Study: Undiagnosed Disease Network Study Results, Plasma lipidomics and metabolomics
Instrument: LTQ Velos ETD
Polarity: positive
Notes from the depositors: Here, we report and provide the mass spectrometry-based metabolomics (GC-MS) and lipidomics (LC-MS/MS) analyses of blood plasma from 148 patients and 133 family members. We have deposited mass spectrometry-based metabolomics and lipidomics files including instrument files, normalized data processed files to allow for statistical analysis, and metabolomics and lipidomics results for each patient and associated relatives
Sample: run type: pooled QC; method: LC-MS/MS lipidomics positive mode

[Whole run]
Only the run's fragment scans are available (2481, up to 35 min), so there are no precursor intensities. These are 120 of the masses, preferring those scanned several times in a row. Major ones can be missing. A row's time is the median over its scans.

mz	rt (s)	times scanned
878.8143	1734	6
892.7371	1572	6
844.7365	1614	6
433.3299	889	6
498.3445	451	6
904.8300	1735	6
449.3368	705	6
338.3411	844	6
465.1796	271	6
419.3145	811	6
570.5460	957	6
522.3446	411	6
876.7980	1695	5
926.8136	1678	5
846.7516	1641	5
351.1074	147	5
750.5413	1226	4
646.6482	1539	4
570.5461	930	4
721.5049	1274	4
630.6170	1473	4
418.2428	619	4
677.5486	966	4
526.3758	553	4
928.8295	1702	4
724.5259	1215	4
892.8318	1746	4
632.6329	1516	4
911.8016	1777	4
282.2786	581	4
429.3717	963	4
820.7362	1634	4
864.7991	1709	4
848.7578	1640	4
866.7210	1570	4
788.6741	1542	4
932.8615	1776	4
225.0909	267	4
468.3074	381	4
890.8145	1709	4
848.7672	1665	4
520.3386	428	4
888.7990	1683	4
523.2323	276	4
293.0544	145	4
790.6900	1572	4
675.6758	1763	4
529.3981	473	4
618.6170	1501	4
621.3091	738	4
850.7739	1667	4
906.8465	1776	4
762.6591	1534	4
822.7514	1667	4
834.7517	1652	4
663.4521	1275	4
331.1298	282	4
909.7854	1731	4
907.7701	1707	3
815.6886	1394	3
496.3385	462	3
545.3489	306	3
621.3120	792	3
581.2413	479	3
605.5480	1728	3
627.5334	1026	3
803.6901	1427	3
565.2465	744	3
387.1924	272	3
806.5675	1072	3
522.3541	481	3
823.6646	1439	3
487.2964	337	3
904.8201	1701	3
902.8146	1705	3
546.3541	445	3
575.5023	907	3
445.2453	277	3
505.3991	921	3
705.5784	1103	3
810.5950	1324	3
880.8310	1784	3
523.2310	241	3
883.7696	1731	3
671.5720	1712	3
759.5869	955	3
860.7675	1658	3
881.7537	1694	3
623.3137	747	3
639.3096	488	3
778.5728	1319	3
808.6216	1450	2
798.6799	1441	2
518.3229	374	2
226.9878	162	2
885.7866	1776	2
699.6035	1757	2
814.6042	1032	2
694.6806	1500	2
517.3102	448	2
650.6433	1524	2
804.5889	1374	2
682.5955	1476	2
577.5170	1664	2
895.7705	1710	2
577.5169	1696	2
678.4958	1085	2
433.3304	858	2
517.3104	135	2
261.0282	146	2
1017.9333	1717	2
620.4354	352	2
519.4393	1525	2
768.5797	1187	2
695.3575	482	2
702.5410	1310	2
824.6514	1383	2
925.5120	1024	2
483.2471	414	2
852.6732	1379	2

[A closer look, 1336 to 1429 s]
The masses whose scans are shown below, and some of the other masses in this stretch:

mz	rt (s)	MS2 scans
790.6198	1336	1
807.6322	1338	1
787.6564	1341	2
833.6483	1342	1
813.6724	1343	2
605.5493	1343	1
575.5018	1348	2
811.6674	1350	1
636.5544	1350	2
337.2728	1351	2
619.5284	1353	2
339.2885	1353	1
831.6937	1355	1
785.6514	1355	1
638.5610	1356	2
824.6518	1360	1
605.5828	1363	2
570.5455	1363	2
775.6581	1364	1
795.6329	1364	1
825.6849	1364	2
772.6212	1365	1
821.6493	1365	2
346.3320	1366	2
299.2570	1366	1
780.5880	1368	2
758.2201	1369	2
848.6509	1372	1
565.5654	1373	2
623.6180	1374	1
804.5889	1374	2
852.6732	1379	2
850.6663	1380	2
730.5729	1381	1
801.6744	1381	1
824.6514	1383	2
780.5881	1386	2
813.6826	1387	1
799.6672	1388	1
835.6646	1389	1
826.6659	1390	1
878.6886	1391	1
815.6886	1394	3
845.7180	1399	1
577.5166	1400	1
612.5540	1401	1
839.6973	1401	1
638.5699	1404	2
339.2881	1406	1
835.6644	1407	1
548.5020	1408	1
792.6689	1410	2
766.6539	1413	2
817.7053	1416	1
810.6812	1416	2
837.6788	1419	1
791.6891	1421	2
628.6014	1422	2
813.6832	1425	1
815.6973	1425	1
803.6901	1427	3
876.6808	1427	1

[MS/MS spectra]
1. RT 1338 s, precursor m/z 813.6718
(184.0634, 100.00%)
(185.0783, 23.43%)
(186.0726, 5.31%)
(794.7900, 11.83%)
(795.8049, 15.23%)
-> A weak lead: SM 42:3;O2, C47H91N2O6P, [M+H]+. What was isolated is the M+2 isotope of that ion.

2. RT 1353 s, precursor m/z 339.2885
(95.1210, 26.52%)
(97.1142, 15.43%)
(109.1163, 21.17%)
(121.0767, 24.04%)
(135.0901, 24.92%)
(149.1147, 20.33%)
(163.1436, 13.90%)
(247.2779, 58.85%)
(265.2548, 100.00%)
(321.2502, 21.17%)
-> Composition C21H39O3+; not identified further. A better scan would help confirm this.

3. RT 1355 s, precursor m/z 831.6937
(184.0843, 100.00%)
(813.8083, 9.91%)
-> C47H96N2O7P+; most likely C47H95N2O7P as [M+H]+. No structure assigned. A better scan would help confirm this.
Annotated peaks:
m/z 184.0843 C8H12N2O3+•

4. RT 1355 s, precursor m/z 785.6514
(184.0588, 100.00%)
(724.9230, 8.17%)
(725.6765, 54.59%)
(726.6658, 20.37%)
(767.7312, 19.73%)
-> Ion formula probably C45H90N2O6P+. A better scan would help confirm this.

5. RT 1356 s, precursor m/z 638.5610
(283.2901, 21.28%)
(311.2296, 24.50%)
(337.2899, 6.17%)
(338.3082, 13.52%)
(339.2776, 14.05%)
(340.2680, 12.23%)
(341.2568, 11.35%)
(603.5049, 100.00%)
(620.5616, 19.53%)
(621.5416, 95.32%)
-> Ion formula probably C39H74NO5+. What was isolated is the M+2 isotope of that ion.

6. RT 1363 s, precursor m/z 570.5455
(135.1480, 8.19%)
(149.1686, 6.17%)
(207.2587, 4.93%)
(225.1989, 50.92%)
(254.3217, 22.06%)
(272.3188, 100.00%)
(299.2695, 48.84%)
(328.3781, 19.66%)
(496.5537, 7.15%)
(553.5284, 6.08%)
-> Ion formula probably C35H72NO4+. A better scan would help confirm this.

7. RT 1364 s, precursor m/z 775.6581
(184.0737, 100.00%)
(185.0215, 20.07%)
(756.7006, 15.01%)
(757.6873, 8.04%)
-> Ion formula probably C44H90N2O6P+. What was isolated is the M+2 isotope of that ion.

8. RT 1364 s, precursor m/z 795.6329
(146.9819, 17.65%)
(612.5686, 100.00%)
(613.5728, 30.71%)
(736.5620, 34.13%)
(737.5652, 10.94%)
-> C44H89N2NaO6P+; most likely C44H89N2O6P as [M+Na]+. No structure assigned. Class: Sphingolipids.
Annotated peaks:
m/z 146.9819 C2H5NaO4P+
m/z 736.5620 C41H80NNaO6P+

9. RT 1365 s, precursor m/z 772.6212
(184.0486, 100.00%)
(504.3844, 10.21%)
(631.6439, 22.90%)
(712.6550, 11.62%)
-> Ion formula probably C44H87NO7P+. Class: Glycerophospholipids. A better scan would help confirm this.

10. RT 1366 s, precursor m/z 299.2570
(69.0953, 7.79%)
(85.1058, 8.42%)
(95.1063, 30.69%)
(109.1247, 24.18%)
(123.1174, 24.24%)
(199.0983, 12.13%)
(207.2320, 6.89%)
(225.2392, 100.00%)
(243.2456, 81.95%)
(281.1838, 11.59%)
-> Ion formula probably C18H35O3+. A better scan would help confirm this.

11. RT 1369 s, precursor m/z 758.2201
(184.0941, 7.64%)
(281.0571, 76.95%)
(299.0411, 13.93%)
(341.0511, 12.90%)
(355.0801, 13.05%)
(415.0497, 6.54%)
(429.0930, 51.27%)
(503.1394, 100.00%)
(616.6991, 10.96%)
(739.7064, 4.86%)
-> Likely siloxane background ion. A better scan would help confirm this.

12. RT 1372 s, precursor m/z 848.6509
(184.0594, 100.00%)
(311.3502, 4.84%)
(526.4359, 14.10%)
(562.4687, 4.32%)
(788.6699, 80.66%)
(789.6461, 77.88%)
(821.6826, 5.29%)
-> Lipid PC O-42:6 (C50H90NO7P, [M+H]+); chains and positions are not fixed. A better scan would help confirm this.
Annotated peaks:
m/z 184.0594 C8H10NO4+
m/z 526.4359 C31H61NO3P+

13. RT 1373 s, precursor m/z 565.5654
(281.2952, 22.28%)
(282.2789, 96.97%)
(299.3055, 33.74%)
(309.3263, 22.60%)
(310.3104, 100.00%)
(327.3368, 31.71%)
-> Likely N-[2-(hexadecanoylamino)ethyl]octadecanamide, CCCCCCCCCCCCCCCCCC(=O)NCCNC(=O)CCCCCCCCCCCCCCC or a close isomer (C36H72N2O2, [M+H]+). Class: Fatty Acyls.
Annotated peaks:
m/z 281.2952 C18H37N2+
m/z 282.2789 C18H36NO+
m/z 299.3055 C18H39N2O+
m/z 309.3263 C20H41N2+
m/z 310.3104 C20H40NO+
m/z 327.3368 C20H43N2O+

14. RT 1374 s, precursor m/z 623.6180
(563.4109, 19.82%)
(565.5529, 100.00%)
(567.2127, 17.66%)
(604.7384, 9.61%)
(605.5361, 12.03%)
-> Likely inorganic or metal-containing ion. A better scan would help confirm this.

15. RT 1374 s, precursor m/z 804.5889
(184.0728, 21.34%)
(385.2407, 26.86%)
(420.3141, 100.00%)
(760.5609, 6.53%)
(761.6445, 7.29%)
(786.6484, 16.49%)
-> Ion formula probably C47H83NO7P+.
Annotated peaks:
m/z 184.0728 C5H15NO4P+
m/z 385.2407 C27H31NO+•
m/z 760.5609 C45H79NO6P+

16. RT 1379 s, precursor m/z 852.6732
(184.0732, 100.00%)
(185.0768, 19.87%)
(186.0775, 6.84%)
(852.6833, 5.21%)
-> Likely the lipid PC O-42:5 (C50H92NO7P, [M+H]+). What was isolated is the M+2 isotope of that ion.

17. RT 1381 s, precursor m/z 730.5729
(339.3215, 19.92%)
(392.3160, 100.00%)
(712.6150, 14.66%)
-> Ion formula probably C41H81NO7P+. A better scan would help confirm this.
Annotated peaks:
m/z 392.3160 C24H42NO3+

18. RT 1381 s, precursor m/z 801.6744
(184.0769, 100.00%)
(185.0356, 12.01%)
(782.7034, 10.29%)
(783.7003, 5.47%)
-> Ion formula probably C46H92N2O6P+. What was isolated is the M+2 isotope of that ion.

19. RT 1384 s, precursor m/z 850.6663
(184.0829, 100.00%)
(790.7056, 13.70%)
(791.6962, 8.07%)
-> Ion formula probably C50H93NO7P+. A better scan would help confirm this.

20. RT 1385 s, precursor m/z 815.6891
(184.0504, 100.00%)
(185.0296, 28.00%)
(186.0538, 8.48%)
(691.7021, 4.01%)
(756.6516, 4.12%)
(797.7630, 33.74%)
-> Ion formula probably C47H94N2O6P+. What was isolated is the M+2 isotope of that ion.

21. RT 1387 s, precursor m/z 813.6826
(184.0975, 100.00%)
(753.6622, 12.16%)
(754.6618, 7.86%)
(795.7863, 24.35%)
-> C47H94N2O6P+; most likely C47H93N2O6P as [M+H]+. No structure assigned. A better scan would help confirm this.
Annotated peaks:
m/z 184.0975 C9H14NO3+
m/z 753.6622 C45H90N2O4P+

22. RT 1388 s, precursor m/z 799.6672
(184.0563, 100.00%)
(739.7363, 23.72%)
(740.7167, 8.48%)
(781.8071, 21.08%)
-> Ion formula probably C46H92N2O6P+. A better scan would help confirm this. Some main peaks are unassigned, so the spectrum may be mixed.

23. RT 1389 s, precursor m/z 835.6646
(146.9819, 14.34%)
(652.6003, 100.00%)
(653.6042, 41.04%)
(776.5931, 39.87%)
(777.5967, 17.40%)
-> Appears at about the same time as scan 21, and together they fit one molecule, C47H93N2O6P, as [M+H]+ there and [M+Na]+ here. Lipid SM 42:2;O2 (C47H93N2O6P, [M+Na]+); chains and positions are not fixed.
Annotated peaks:
m/z 146.9819 C2H5NaO4P+
m/z 776.5931 C44H84NNaO6P+

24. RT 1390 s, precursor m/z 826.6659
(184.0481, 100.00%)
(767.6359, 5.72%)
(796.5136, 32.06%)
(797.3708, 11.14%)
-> Ion formula probably C48H93NO7P+. A better scan would help confirm this.

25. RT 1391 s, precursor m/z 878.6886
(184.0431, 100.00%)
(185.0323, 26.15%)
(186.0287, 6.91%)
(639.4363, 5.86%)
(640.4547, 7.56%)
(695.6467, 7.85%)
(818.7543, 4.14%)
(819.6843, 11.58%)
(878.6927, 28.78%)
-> Ion formula probably C52H95NO7P+. What was isolated is the M+2 isotope of that ion.

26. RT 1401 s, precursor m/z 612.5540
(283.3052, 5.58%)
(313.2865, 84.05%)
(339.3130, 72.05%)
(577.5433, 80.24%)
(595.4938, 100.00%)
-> Composition C37H74NO5+; not identified further. A better scan would help confirm this.

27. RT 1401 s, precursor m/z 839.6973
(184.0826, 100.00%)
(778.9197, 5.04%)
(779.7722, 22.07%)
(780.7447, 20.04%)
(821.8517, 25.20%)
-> Composition C49H96N2O6P+; not identified further. A better scan would help confirm this.

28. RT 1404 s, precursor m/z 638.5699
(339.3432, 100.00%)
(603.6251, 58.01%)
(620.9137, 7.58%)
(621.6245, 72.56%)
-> Composition C39H76NO5+; not identified further. A better scan would help confirm this. Some main peaks are unassigned, so the spectrum may be mixed.

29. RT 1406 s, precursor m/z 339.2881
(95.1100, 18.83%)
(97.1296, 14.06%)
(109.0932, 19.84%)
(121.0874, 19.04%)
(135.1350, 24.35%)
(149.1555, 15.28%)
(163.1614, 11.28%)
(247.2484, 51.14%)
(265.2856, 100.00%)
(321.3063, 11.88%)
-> Ion formula probably C21H39O3+. A better scan would help confirm this.

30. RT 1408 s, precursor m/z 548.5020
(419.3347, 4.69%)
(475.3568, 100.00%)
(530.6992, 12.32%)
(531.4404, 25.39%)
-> Composition C35H66NO3+; not identified further. A better scan would help confirm this. Some main peaks are unassigned, so the spectrum may be mixed.

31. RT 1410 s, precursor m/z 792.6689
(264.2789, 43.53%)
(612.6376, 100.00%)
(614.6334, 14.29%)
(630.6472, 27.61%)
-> Composition C48H90NO7+; not identified further. A better scan would help confirm this.

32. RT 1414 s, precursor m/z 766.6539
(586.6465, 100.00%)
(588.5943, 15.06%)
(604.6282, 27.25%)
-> Composition C46H88NO7+; not identified further. A better scan would help confirm this.

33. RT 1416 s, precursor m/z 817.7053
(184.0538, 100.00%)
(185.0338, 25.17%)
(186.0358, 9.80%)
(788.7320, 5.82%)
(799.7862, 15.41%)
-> Ion formula probably C47H96N2O6P+. What was isolated is the M+2 isotope of that ion.

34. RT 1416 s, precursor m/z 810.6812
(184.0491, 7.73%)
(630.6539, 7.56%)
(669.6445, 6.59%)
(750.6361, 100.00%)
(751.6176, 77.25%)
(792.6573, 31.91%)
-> Ion formula probably C48H92NO8+. A better scan would help confirm this.

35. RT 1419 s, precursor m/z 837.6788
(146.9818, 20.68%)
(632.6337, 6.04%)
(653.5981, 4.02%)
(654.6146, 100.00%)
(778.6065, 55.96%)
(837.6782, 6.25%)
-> Likely the lipid SM 42:1;O2 (C47H95N2O6P, [M+Na]+).
Annotated peaks:
m/z 146.9818 C2H5NaO4P+
m/z 632.6337 C42H82NO2+
m/z 654.6146 C42H81NNaO2+
m/z 778.6065 C44H86NNaO6P+
m/z 837.6782 C47H95N2NaO6P+ (precursor)

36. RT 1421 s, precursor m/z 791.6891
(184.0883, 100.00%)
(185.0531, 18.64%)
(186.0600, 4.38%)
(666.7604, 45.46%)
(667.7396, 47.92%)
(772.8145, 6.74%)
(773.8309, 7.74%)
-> Ion formula probably C45H94N2O6P+. What was isolated is the M+2 isotope of that ion.

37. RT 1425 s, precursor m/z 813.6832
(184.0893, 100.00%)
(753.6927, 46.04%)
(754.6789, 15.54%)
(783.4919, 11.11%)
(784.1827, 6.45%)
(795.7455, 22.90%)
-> Likely the lipid SM 42:2;O2 (C47H93N2O6P, [M+H]+). A better scan would help confirm this.

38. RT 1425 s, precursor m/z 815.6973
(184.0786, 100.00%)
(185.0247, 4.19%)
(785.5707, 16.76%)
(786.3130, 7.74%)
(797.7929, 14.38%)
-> Composition C47H96N2O6P+; not identified further. Some main peaks are unassigned, so the spectrum may be mixed.

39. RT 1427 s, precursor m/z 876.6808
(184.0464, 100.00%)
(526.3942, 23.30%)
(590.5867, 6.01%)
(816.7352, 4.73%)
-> Ion formula probably C52H95NO7P+. A better scan would help confirm this.

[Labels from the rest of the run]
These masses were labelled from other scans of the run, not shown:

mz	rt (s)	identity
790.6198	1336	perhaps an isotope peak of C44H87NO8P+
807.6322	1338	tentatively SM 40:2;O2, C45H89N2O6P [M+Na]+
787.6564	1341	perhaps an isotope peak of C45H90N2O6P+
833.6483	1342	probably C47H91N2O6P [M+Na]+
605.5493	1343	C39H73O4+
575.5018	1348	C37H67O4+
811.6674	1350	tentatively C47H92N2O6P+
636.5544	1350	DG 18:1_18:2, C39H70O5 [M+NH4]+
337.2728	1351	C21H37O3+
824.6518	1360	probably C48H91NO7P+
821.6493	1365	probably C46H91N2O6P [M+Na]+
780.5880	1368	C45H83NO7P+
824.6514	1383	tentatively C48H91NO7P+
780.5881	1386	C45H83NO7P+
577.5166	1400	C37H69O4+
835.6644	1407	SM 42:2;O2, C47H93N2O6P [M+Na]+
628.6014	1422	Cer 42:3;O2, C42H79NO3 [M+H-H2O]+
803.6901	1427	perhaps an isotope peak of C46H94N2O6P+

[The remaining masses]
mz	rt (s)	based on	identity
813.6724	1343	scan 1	perhaps an isotope peak of C47H92N2O6P+
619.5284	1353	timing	probably [M+H]+ of the molecule that gives 636.5544 (DG 18:1_18:2)
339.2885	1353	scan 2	probably C21H39O3+
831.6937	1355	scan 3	probably C47H95N2O7P [M+H]+
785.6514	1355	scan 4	tentatively C45H90N2O6P+
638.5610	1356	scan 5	perhaps an isotope peak of C39H74NO5+
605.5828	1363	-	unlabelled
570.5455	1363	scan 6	tentatively C35H72NO4+
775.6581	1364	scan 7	perhaps an isotope peak of C44H90N2O6P+
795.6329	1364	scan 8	probably C44H89N2O6P [M+Na]+
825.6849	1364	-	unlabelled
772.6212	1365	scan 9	tentatively C44H87NO7P+
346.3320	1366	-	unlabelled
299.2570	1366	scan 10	tentatively C18H35O3+
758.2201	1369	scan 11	probably a siloxane background ion
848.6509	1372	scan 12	likely PC O-42:6, C50H90NO7P [M+H]+
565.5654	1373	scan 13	likely N-[2-(hexadecanoylamino)ethyl]octadecanamide or an isomer, C36H72N2O2 [M+H]+, usually a lab contaminant
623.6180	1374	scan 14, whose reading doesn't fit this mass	unlabelled
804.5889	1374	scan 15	tentatively C47H83NO7P+
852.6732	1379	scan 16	perhaps an isotope peak of C50H93NO7P+
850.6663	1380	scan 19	tentatively C50H93NO7P+
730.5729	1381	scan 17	tentatively C41H81NO7P+
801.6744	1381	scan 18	perhaps an isotope peak of C46H92N2O6P+
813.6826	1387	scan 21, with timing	probably [M+H]+ of the molecule that gives 835.6646 (SM 42:2;O2)
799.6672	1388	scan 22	tentatively C46H92N2O6P+ (the spectrum may be mixed)
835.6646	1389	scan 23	SM 42:2;O2, C47H93N2O6P [M+Na]+
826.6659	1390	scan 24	tentatively C48H93NO7P+
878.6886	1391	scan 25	perhaps an isotope peak of C52H95NO7P+
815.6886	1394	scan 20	perhaps an isotope peak of C47H94N2O6P+
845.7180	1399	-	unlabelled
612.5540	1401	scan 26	probably C37H74NO5+
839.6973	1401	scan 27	probably C49H96N2O6P+
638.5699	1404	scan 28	probably C39H76NO5+ (the spectrum may be mixed)
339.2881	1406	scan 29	tentatively C21H39O3+
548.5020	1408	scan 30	probably C35H66NO3+ (the spectrum may be mixed)
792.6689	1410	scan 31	probably C48H90NO7+
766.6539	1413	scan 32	probably C46H88NO7+
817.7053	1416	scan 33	perhaps an isotope peak of C47H96N2O6P+
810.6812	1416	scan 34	tentatively C48H92NO8+
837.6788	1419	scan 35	likely SM 42:1;O2, C47H95N2O6P [M+Na]+
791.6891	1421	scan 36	perhaps an isotope peak of C45H94N2O6P+
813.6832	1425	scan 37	likely SM 42:2;O2, C47H93N2O6P [M+H]+
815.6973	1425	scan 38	probably C47H96N2O6P+ (the spectrum may be mixed)
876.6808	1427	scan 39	tentatively C52H95NO7P+

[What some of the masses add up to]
- At 1350 s, 2 masses probably come from one molecule, DG 18:1_18:2 (C39H70O5): 636.5544 [M+NH4]+ and 619.5284 [M+H]+.
- At 1389 s, 2 masses probably come from one molecule, SM 42:2;O2 (C47H93N2O6P): 835.6646 [M+Na]+ and 813.6826 [M+H]+.